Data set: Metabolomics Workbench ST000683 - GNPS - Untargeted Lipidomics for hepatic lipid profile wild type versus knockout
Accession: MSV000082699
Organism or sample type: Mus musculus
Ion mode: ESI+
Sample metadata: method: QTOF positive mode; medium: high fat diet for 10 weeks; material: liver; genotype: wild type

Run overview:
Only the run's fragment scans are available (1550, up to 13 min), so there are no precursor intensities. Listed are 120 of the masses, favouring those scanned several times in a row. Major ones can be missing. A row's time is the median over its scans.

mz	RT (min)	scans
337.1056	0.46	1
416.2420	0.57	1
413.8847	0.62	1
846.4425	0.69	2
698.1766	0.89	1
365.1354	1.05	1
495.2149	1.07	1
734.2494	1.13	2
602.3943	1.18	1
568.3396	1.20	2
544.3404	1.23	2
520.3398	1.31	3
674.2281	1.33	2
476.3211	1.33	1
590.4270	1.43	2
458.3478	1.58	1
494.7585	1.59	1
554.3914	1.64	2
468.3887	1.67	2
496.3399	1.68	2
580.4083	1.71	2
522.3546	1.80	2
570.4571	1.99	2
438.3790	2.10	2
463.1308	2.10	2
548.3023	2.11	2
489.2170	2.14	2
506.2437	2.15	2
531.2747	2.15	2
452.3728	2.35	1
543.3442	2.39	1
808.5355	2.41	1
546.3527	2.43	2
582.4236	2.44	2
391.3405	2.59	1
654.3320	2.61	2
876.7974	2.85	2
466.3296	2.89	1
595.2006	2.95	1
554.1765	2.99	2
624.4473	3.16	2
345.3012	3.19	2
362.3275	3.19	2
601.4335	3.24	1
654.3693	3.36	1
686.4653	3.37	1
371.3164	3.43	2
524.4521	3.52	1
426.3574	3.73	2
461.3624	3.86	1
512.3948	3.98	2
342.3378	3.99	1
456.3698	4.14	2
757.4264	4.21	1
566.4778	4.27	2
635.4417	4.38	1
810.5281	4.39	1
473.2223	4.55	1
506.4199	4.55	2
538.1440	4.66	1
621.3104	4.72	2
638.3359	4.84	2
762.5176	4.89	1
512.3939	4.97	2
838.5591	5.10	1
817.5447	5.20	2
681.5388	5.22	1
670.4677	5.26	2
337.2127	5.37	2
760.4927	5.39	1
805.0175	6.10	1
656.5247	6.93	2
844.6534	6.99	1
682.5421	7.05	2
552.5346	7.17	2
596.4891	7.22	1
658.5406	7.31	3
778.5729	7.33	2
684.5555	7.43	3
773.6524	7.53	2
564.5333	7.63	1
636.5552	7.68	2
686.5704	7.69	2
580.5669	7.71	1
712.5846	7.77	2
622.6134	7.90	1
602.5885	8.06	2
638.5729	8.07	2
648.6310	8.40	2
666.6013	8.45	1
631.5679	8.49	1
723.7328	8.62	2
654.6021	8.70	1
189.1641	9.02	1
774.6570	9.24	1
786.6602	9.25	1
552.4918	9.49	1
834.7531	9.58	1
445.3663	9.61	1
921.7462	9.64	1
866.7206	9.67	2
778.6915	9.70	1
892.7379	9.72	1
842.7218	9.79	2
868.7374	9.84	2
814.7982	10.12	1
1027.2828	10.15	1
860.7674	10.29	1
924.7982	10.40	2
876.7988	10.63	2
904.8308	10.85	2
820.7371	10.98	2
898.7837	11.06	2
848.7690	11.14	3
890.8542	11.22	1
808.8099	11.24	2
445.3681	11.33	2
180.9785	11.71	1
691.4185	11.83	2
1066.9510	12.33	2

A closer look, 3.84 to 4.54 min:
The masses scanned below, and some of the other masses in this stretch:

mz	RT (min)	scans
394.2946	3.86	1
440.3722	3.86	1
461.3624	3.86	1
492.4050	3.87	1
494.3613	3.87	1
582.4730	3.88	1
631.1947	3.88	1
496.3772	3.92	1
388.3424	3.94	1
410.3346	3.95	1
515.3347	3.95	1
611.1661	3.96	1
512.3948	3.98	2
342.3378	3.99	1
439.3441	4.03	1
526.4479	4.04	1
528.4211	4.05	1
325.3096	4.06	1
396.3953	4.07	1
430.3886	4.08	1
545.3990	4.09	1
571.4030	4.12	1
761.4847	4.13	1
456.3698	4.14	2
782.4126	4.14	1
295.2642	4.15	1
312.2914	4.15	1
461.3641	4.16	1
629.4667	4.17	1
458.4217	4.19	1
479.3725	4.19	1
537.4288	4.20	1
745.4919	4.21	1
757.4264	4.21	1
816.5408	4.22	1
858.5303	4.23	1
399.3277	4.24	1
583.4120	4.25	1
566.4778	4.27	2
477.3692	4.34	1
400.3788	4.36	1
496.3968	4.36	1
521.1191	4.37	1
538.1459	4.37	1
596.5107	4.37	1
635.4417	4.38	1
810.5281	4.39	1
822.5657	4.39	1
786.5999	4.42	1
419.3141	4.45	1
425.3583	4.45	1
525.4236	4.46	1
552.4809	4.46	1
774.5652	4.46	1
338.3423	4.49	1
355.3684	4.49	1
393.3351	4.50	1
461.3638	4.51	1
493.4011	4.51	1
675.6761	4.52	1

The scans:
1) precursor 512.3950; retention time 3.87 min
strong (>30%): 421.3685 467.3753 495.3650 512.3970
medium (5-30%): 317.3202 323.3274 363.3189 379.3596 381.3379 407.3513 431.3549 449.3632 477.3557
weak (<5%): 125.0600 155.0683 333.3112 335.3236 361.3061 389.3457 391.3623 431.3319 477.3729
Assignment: Ion C29H54NO6+, likely [M+NH4]+ of C29H50O6; structure open.
Fragment ions: 512.3970: C29H54NO6+ (precursor); 477.3557: C29H49O5+ (H2O + NH3 lost); 467.3753: C28H51O5+ (CH3NO lost); 449.3632: C28H49O4+ (CH5NO2 lost); 431.3549: C28H47O3+; 421.3685: C27H49O3+ (C2H5NO3 lost); 407.3513: C26H47O3+; 381.3379: C24H45O3+; 379.3596: C25H47O2+; 317.3202: C23H41+; 125.0600: C7H9O2+

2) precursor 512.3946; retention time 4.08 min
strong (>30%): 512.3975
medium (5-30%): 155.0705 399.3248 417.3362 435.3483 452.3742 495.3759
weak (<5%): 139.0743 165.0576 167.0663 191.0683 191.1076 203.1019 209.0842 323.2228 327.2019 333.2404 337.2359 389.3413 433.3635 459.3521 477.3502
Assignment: Best ion formula, uncertain: C29H54NO6+.
Fragment ions: 512.3975: C29H54NO6+ (precursor); 452.3742: C27H50NO4+ (C2H4O2 lost); 435.3483: C27H47O4+ (C2H7NO2 lost); 417.3362: C27H45O3+; 399.3248: C27H43O2+; 389.3413: C26H45O2+; 337.2359: C20H33O4+; 323.2228: C19H31O4+; 191.1076: C12H15O2+; 165.0576: C12H7N+•; 155.0705: C8H11O3+

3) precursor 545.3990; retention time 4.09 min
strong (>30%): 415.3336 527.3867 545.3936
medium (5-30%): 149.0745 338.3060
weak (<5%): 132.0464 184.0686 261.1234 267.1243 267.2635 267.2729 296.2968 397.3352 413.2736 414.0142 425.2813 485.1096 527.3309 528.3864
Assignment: Ranked ion formulas (unconfirmed): C29H57N2O5S+, score 0.26.

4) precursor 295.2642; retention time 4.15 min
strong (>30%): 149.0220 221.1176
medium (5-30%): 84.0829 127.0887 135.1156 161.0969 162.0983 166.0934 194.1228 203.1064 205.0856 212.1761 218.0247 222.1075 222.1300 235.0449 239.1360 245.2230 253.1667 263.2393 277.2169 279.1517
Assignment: Best ion formula, uncertain: C19H35O2+. A better scan would help confirm this.

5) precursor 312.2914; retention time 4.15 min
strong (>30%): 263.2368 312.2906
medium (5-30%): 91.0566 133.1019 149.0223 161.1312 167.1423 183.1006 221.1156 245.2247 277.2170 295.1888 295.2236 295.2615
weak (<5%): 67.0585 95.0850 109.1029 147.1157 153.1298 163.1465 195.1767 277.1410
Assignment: Best ion formula, uncertain: C19H38NO2+. A better scan would help confirm this.

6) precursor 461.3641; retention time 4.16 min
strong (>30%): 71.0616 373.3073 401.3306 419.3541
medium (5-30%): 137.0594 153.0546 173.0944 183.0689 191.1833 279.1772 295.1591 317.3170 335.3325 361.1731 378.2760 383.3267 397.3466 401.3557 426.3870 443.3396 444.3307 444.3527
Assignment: Mass differences fit C2H2O to 419.3541.

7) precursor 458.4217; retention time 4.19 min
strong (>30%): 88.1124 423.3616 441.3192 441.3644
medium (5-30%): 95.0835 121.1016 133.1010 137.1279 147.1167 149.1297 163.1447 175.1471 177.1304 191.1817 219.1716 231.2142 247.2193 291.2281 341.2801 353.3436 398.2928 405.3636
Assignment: By mass alone: 147.1167 C11H15+, 133.1010 C10H13+, 121.1016 C9H13+, 88.1124 C5H14N+.

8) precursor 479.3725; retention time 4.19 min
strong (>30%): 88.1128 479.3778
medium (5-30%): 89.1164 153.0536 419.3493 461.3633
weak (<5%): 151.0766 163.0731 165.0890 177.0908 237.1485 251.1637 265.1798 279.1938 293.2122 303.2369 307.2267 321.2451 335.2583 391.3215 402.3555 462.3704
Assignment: Mass differences fit H2O to 461.3633. By mass alone: 151.0766 C9H11O2+, 88.1128 C5H14N+.

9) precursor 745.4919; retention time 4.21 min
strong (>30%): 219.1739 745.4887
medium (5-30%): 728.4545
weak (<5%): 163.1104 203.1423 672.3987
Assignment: Tentatively CC(C)(C)c1cc(Cn2c(=O)n(Cc3cc(C(C)(C)C)c(O)c(C(C)(C)C)c3)c(=O)n(Cc3cc(C(C)(C)C)c(O)c(C(C)(C)C)c3)c2=O)ccc1O (C44H61N3O6, [M+NH4]+). Likely class: Benzene and substituted derivatives.
Candidates for C44H61N3O6 [M+NH4]+, with the chance of each: 67% CC(C)(C)c1cc(Cn2c(=O)n(Cc3cc(C(C)(C)C)c(O)c(C(C)(C)C)c3)c(=O)n(Cc3cc(C(C)(C)C)c(O)c(C(C)(C)C)c3)c2=O)ccc1O; 33% other
Fragment ions: 745.4887: C44H65N4O6+ (precursor); 219.1739: C15H23O+

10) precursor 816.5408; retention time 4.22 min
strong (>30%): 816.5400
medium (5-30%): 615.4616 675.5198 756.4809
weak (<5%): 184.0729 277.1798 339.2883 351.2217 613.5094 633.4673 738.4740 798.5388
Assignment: Best ion formula, uncertain: C43H79NO11P+.
Fragment ions: 816.5400: C43H79NO11P+ (precursor); 756.4809: C40H71NO10P+ (C3H8O lost); 675.5198: C41H71O7+; 633.4673: C38H66O5P+; 277.1798: C17H25O3+; 184.0729: C5H15NO4P+

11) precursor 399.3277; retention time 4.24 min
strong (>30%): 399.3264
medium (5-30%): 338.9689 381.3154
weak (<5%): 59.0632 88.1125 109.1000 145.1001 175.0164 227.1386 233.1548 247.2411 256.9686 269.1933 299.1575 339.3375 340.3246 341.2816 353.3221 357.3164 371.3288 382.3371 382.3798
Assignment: Composition C27H43O2+; not identified further. A better scan would help confirm this.

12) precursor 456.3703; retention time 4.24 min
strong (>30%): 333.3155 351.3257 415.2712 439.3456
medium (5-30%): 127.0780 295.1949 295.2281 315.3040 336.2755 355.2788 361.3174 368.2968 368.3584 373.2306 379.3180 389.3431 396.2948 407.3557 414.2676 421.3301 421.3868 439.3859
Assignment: Mass differences fit NH3 to 439.3456.

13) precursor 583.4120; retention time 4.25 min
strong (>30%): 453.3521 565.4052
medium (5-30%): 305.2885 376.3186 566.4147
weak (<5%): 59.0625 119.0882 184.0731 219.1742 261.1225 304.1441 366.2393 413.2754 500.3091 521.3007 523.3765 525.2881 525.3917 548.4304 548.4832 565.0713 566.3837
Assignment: Best ion formula, uncertain: C32H59N2O5S+.
Fragment ions: 565.4052: C32H57N2O4S+ (H2O lost); 453.3521: C26H49N2O2S+; 261.1225: C14H17N2O3+

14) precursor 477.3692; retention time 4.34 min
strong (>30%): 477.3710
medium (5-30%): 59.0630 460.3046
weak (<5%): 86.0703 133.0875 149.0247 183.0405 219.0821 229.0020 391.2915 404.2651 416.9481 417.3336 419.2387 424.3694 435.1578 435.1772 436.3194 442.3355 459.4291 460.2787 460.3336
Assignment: Mass differences fit H2O + NH3 to 442.3355. By mass alone: 86.0703 C3H8N3+.

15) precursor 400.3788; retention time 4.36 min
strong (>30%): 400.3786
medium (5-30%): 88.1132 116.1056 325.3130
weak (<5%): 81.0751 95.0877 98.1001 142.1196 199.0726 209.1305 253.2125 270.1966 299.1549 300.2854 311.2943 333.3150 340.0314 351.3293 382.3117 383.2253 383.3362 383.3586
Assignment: Best ion formula, uncertain: C24H50NO3+. A better scan would help confirm this.

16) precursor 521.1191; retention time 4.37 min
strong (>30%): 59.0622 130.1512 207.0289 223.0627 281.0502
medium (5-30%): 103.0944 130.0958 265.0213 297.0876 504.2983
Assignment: Likely siloxane background ion.

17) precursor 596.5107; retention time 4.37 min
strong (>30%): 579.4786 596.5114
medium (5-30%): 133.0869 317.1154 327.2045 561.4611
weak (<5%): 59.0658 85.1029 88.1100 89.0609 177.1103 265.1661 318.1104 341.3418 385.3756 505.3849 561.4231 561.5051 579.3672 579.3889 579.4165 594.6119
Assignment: Composition C32H70NO8+; not identified further. A better scan would help confirm this.

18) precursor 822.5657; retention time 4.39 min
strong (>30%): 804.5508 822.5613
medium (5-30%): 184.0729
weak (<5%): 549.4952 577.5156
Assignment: Best ion formula, uncertain: C46H81NO9P+. Likely class: Glycerophospholipids.
Fragment ions: 822.5613: C46H81NO9P+ (precursor); 804.5508: C46H79NO8P+ (H2O lost); 184.0729: C5H15NO4P+

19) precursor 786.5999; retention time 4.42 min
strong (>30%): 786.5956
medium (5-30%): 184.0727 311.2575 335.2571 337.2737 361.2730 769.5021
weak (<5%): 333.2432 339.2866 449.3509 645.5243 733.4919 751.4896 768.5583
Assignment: Fragments are those of a phosphatidylcholine. Mass fits PC 36:2, C44H84NO8P, as [M+H]+.
Fragment ions: 786.5956: C44H85NO8P+ (precursor); 361.2730: C23H37O3+; 337.2737: C21H37O3+; 335.2571: C21H35O3+; 333.2432: C21H33O3+; 311.2575: C19H35O3+; 184.0727: C5H15NO4P+

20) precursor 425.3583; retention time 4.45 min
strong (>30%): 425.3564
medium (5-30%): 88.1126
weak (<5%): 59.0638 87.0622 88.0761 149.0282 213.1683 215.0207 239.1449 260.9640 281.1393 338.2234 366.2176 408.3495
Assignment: By mass alone: 88.1126 C5H14N+, 88.0761 C4H10NO+.

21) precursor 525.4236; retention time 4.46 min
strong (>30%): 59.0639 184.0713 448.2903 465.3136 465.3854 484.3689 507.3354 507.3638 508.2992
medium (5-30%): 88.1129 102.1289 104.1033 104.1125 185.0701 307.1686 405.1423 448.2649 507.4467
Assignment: By mass alone: 102.1289 C6H16N+, 88.1129 C5H14N+.

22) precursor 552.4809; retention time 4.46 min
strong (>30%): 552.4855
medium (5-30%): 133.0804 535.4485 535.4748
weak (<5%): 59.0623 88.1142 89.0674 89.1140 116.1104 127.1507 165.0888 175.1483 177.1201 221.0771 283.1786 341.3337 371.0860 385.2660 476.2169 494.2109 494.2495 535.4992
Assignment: Composition C30H66NO7+; not identified further. A better scan would help confirm this.

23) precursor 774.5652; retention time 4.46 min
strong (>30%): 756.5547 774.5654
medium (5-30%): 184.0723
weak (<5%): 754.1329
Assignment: Tentatively the lipid PC 34:2;O (C42H80NO9P, [M+H]+).
Fragment ions: 774.5654: C42H81NO9P+ (precursor); 756.5547: C42H79NO8P+ (H2O lost)

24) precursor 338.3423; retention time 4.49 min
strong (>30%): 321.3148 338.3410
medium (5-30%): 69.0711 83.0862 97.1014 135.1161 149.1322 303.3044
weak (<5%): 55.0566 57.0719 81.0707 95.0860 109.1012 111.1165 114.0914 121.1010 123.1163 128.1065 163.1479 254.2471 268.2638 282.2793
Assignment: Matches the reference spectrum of FA 22:1 amide: C22H43NO, ion [M+H]+. (fatty acid amide).
Fragment ions: 338.3410: C22H44NO+ (precursor); 321.3148: C22H41O+ (NH3 lost); 303.3044: C22H39+ (H2O + NH3 lost); 268.2638: C17H34NO+ (C5H10 lost); 254.2471: C16H32NO+ (C6H12 lost); 163.1479: C12H19+; 149.1322: C11H17+; 135.1161: C10H15+; 128.1065: C7H14NO+; 123.1163: C9H15+; 121.1010: C9H13+; 114.0914: C6H12NO+; 111.1165: C8H15+; 109.1012: C8H13+; 97.1014: C7H13+; 95.0860: C7H11+; 83.0862: C6H11+; 81.0707: C6H9+

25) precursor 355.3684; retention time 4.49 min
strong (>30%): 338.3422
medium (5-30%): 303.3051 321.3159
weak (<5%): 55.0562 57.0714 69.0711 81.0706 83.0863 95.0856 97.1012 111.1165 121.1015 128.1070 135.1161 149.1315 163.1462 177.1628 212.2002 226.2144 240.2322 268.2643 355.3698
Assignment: Appears at about the same time as scan 24, and together they fit one molecule, C22H43NO, as [M+H]+ there and [M+NH4]+ here. That would make the ion C22H47N2O+.
Fragment ions: 355.3698: C22H47N2O+ (precursor); 338.3422: C22H44NO+ (NH3 lost)

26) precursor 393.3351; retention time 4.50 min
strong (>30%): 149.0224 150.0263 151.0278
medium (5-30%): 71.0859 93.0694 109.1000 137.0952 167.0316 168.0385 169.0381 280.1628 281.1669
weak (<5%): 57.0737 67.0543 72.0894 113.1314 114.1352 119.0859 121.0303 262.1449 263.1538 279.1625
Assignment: By mass alone: 93.0694 C7H9+, 71.0859 C5H11+.

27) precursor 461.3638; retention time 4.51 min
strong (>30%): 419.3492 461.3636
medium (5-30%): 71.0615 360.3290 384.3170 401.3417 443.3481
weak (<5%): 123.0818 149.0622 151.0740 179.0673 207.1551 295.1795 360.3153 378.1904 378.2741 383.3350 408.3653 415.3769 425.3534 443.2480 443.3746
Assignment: Mass differences fit C2H4O2 to 401.3417. By mass alone: 71.0615 C3H7N2+.

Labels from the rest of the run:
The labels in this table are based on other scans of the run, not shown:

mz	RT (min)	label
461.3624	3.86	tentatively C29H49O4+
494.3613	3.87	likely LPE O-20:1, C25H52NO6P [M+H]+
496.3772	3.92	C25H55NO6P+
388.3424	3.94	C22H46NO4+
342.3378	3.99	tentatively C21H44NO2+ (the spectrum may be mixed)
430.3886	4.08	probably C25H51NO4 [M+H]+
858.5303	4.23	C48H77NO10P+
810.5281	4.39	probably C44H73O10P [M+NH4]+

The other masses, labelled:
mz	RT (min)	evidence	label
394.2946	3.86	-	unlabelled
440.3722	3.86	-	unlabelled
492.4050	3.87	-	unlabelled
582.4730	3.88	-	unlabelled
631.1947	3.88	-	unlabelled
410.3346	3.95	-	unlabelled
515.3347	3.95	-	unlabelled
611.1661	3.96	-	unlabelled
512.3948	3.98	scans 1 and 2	probably C29H50O6 [M+NH4]+
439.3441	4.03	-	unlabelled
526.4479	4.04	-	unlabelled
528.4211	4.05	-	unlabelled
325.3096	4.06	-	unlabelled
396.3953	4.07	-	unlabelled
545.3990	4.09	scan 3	unlabelled
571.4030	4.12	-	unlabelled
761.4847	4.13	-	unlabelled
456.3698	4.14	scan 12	unlabelled
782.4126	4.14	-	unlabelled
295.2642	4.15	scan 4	tentatively C19H35O2+
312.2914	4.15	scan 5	tentatively C19H38NO2+
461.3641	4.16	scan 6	unlabelled
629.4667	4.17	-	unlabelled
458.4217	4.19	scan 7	unlabelled
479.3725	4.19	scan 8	unlabelled
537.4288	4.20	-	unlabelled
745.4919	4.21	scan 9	tentatively CC(C)(C)c1cc(Cn2c(=O)n(Cc3cc(C(C)(C)C)c(O)c(C(C)(C)C)c3)c(=O)n(Cc3cc(C(C)(C)C)c(O)c(C(C)(C)C)c3)c2=O)ccc1O, C44H61N3O6 [M+NH4]+, usually a lab contaminant
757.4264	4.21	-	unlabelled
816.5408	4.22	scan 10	tentatively C43H79NO11P+
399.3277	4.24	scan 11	probably C27H43O2+
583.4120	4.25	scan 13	tentatively C32H59N2O5S+
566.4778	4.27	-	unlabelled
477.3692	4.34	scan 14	unlabelled
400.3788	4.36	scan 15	tentatively C24H50NO3+
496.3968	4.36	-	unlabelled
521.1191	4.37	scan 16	probably a siloxane background ion
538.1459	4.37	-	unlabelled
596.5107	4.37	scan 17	probably C32H70NO8+
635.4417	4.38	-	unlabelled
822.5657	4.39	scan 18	tentatively C46H81NO9P+
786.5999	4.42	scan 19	PC 36:2, C44H84NO8P [M+H]+
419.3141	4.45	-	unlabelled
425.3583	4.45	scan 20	unlabelled
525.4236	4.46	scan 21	unlabelled
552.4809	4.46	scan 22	probably C30H66NO7+
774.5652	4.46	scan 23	tentatively PC 34:2;O, C42H80NO9P [M+H]+
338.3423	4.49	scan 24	putatively FA 22:1 amide, C22H43NO [M+H]+, usually a lab contaminant
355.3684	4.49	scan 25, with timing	probably [M+NH4]+ of the molecule that gives 338.3423 (putatively FA 22:1 amide), usually a lab contaminant
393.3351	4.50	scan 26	unlabelled
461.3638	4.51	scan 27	unlabelled
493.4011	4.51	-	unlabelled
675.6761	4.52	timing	probably [2M+H]+ of the molecule that gives 338.3423 (putatively FA 22:1 amide), usually a lab contaminant

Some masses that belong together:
- At 4.49 min, 3 masses probably come from one molecule, putatively FA 22:1 amide (C22H43NO), usually a lab contaminant: 338.3423 [M+H]+, 355.3684 [M+NH4]+ and 675.6761 [2M+H]+.